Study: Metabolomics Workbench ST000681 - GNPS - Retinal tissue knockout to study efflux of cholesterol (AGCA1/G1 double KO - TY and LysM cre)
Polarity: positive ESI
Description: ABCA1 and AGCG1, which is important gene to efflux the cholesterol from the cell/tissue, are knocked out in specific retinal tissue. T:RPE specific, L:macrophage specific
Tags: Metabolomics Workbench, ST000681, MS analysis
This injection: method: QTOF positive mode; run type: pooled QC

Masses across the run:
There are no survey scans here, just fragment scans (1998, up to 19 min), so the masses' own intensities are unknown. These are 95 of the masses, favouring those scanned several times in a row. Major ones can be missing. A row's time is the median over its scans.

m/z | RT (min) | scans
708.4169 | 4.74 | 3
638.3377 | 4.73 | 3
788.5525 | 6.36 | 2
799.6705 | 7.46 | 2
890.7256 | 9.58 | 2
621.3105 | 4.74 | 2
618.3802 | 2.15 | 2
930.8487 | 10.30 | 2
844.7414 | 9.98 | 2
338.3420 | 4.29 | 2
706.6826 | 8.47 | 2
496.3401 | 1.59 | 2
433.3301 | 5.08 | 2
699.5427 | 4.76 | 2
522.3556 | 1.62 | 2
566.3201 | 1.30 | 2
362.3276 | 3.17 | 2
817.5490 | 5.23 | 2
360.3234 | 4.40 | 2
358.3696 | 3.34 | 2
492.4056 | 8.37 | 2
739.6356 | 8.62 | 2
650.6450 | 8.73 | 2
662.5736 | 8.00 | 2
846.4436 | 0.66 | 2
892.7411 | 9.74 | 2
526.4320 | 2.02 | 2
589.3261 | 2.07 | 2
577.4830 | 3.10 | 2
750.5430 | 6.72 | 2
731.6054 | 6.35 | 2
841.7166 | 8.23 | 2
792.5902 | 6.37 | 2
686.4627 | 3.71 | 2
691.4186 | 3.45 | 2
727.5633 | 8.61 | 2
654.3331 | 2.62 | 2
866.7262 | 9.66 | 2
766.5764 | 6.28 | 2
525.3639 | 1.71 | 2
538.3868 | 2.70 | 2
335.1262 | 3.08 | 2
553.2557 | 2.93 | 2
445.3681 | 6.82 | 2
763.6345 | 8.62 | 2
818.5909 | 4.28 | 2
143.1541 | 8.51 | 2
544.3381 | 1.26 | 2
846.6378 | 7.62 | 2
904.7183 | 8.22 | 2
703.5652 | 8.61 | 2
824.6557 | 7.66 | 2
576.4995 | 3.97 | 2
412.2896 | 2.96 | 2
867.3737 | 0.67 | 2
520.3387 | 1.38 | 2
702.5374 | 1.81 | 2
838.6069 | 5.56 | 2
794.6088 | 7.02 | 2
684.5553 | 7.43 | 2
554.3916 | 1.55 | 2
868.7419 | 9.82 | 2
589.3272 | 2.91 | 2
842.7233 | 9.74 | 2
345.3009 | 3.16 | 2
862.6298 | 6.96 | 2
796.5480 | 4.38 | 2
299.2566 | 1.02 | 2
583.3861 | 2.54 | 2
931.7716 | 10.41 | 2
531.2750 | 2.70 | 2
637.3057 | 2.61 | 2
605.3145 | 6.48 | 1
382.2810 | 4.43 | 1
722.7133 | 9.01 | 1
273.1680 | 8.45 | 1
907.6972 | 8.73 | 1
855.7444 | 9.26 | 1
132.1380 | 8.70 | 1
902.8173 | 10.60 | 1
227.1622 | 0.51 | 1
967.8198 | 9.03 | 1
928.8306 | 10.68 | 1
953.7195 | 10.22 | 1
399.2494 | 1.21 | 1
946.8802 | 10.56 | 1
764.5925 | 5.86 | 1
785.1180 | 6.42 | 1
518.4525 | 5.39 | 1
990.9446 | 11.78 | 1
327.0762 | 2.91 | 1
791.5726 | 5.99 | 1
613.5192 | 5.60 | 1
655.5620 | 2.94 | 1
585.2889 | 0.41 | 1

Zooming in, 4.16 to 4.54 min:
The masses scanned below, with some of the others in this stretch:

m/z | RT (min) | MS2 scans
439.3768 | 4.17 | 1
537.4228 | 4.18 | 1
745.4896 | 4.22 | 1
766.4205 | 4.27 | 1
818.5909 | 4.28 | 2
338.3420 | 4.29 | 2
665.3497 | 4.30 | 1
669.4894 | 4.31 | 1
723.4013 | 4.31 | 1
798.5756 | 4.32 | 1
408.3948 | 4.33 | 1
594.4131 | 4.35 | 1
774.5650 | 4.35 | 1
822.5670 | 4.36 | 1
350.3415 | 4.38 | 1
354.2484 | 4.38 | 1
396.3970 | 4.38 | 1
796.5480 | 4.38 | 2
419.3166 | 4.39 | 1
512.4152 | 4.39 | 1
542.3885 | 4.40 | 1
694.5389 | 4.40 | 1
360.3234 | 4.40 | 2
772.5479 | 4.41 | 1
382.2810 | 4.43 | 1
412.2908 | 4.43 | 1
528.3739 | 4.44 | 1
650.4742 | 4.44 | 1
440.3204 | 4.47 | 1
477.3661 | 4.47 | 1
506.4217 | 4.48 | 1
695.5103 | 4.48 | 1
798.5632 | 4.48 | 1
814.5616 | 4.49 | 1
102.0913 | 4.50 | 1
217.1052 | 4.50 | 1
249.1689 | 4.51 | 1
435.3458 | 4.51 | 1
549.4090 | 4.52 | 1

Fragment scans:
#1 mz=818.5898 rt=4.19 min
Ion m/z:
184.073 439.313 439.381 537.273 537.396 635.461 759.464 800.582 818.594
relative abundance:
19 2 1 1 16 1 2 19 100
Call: A weak lead: PC 36:2;O2, C44H84NO10P, [M+H]+.
Assigned peaks:
184.073 C5H15NO4P+
635.461 C34H68O8P+
800.582 C44H83NO9P+
818.594 C44H85NO10P+ precursor

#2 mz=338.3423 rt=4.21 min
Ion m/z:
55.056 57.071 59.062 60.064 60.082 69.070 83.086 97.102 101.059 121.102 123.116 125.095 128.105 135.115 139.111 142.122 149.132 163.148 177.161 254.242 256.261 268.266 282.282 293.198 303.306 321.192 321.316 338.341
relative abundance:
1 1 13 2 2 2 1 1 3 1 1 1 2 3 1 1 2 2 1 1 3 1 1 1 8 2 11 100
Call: Ion formula C22H44NO+; adduct and structure open.

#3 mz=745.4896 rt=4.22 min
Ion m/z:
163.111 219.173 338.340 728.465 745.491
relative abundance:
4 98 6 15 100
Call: Tentatively CC(C)(C)c1cc(Cn2c(=O)n(Cc3cc(C(C)(C)C)c(O)c(C(C)(C)C)c3)c(=O)n(Cc3cc(C(C)(C)C)c(O)c(C(C)(C)C)c3)c2=O)ccc1O (C44H61N3O6, [M+NH4]+). Class: Benzene and substituted derivatives.
Assigned peaks:
163.111 C11H15O+
219.173 C15H23O+
728.465 C44H62N3O6+
745.491 C44H65N4O6+ precursor
Ranked candidates for C44H61N3O6 [M+NH4]+:
CC(C)(C)c1cc(Cn2c(=O)n(Cc3cc(C(C)(C)C)c(O)c(C(C)(C)C)c3)c(=O)n(Cc3cc(C(C)(C)C)c(O)c(C(C)(C)C)c3)c2=O)ccc1O: 0.67
not listed: 0.33

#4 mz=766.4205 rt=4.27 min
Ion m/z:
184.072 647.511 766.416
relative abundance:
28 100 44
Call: Elutes with scan 3, and together they fit one molecule, C44H61N3O6, as [M+NH4]+ there and [M+K]+ here. So this ion is probably C44H61KN3O6+.

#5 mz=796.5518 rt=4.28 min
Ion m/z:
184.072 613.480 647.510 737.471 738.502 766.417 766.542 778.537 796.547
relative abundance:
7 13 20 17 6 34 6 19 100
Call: Tentative composition C44H79NO9P+.
Assigned peaks:
184.072 C5H15NO4P+
737.471 C41H70O9P+
738.502 C41H73NO8P+
766.542 C43H77NO8P+
778.537 C44H77NO8P+
796.547 C44H79NO9P+ precursor

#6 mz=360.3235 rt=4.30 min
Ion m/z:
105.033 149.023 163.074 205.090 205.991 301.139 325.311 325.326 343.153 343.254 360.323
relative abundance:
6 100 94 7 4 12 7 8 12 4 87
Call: Tentative composition C22H43NNaO+. Another ion of the same compound would help confirm this.

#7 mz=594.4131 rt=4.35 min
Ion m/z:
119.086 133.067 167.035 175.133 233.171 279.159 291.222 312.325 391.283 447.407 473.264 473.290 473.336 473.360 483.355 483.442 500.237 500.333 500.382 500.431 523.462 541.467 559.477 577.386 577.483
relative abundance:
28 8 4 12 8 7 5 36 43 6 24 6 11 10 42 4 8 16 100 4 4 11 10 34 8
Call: Losses from the precursor: NH3 to 577.386. Candidate ion formulas, none certain: C32H56N3O7+, score 0.63. Assuming C32H56N3O7+: fragment formulas: 577.386 C32H53N2O7+, 500.382 C30H50N3O3+, 473.336 C28H45N2O4+, 391.283 C24H39O4+, 312.325 C20H42NO+, 279.159 C16H23O4+, 175.133 C9H19O3+, 167.035 C8H7O4+, 119.086 C9H11+.

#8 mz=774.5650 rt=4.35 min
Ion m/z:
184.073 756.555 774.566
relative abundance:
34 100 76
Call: A weak lead: PS O-36:2, C42H80NO9P, [M+H]+.
Assigned peaks:
184.073 C5H15NO4P+
756.555 C42H79NO8P+
774.566 C42H81NO9P+ precursor

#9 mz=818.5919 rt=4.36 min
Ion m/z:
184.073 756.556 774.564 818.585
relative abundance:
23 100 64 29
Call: A weak lead: PC 36:2;O2, C44H84NO10P, [M+H]+.
Assigned peaks:
184.073 C5H15NO4P+
774.564 C42H81NO9P+
818.585 C44H85NO10P+ precursor

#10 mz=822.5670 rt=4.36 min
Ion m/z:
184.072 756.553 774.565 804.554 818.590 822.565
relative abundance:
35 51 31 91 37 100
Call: Probably PC 38:6;O, C46H80NO9P, as [M+H]+.
Assigned peaks:
184.072 C5H15NO4P+
756.553 C42H79NO8P+
804.554 C46H79NO8P+
822.565 C46H81NO9P+ precursor

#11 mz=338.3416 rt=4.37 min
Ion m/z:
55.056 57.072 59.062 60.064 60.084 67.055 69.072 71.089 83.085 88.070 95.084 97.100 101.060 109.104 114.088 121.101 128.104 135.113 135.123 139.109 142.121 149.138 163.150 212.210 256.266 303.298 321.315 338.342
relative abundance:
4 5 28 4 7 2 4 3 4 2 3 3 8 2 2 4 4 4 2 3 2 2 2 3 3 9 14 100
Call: Ion formula C22H44NO+; adduct and structure open.

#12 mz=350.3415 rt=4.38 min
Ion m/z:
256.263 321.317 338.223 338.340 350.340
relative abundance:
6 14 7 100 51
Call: Tentative composition C23H44NO+. The call may need more than this one scan.
Assigned peaks:
256.263 C16H34NO+
350.340 C23H44NO+ precursor

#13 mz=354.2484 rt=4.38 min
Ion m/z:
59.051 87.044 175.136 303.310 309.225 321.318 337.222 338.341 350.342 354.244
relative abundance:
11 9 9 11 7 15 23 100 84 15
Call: Tentative composition C16H36NO7+. A better scan would help confirm this. Much of the strong signal is not assigned to this ion.

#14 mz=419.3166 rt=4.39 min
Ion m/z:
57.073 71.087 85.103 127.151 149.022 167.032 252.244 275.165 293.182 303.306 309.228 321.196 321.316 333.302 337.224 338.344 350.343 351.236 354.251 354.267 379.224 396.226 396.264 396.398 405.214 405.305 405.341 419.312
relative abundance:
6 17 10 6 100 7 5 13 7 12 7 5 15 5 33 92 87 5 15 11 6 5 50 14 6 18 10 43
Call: C26H43O4+; most likely C26H42O4 as [M+H]+. No structure assigned. Much of the strong signal is not assigned to this ion.

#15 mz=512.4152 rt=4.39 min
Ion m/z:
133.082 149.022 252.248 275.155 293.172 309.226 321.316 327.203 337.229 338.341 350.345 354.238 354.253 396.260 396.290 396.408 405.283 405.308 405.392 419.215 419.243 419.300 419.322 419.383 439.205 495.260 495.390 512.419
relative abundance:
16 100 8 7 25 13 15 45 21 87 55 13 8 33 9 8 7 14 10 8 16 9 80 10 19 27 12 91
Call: Tentative composition C26H58NO8+. A better scan would help confirm this.

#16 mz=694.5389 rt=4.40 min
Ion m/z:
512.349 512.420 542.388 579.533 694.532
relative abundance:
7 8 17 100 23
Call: Tentative composition C37H77NO8P+.

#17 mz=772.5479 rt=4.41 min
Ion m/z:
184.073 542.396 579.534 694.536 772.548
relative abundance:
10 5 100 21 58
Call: Probably PC 34:3;O, C42H78NO9P, as [M+H]+. A better scan would help confirm this.
Assigned peaks:
184.073 C5H15NO4P+
542.396 C30H57NO5P+
579.534 C37H71O4+
772.548 C42H79NO9P+ precursor

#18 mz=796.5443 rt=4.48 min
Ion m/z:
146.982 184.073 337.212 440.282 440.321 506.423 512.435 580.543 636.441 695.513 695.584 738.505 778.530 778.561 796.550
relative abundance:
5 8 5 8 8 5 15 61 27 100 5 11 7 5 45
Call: Appears at about the same time as scan 8, and together they fit one molecule, C42H80NO9P, as [M+H]+ there and [M+Na]+ here. Going by this scan only: Tentative composition C44H79NO9P+. A better scan would help confirm this.
Assigned peaks:
184.073 C5H15NO4P+
337.212 C16H34O5P+
506.423 C31H56NO4+
580.543 C40H70NO+
636.441 C36H63NO6P+
738.505 C41H73NO8P+
796.550 C44H79NO9P+ precursor

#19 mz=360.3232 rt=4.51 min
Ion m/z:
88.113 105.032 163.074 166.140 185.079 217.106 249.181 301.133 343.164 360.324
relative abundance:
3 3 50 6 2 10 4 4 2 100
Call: Tentative composition C22H43NNaO+. A better scan would help confirm this.

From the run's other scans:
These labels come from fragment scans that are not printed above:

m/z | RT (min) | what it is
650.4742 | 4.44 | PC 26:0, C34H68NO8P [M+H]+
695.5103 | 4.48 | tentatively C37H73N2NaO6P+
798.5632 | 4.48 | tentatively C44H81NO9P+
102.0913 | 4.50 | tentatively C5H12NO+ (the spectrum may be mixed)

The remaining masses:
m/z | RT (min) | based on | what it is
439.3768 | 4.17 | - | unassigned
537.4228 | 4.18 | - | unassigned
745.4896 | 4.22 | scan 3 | tentatively CC(C)(C)c1cc(Cn2c(=O)n(Cc3cc(C(C)(C)C)c(O)c(C(C)(C)C)c3)c(=O)n(Cc3cc(C(C)(C)C)c(O)c(C(C)(C)C)c3)c2=O)ccc1O, C44H61N3O6 [M+NH4]+, usually a lab contaminant
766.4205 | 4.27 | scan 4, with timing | probably [M+K]+ of the molecule that gives 745.4896 (C44H61N3O6), usually a lab contaminant
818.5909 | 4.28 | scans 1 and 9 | tentatively PC 36:2;O2, C44H84NO10P [M+H]+
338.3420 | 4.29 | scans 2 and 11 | probably C22H44NO+
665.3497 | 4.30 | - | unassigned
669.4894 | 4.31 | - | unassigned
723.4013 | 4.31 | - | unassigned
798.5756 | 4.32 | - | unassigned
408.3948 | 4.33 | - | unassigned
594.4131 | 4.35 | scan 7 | unassigned
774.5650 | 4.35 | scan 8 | tentatively PS O-36:2, C42H80NO9P [M+H]+
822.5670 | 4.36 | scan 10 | likely PC 38:6;O, C46H80NO9P [M+H]+
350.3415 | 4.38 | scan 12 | tentatively C23H44NO+
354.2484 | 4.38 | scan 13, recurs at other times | tentatively C16H36NO7+ (the spectrum may be mixed) (perhaps background, or a peak's tail)
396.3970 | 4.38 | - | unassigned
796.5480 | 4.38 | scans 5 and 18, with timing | tentatively C44H79NO9P+, though it may just be [M+Na]+ of the molecule that gives 774.5650 (tentatively PS O-36:2)
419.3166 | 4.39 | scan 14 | probably C26H42O4 [M+H]+ (the spectrum may be mixed)
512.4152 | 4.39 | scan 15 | tentatively C26H58NO8+
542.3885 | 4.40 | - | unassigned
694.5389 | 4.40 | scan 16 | tentatively C37H77NO8P+
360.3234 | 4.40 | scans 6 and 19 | tentatively C22H43NNaO+
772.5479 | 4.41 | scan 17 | likely PC 34:3;O, C42H78NO9P [M+H]+
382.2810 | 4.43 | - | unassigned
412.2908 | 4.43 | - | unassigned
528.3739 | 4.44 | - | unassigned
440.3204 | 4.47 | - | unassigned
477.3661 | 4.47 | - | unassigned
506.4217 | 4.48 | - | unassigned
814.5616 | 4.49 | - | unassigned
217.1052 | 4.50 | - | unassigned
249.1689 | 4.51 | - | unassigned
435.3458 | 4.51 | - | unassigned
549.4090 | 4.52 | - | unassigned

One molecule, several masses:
- At 4.22 min, 2 masses probably come from one molecule, tentatively CC(C)(C)c1cc(Cn2c(=O)n(Cc3cc(C(C)(C)C)c(O)c(C(C)(C)C)c3)c(=O)n(Cc3cc(C(C)(C)C)c(O)c(C(C)(C)C)c3)c2=O)ccc1O (C44H61N3O6), usually a lab contaminant: 745.4896 [M+NH4]+ and 766.4205 [M+K]+.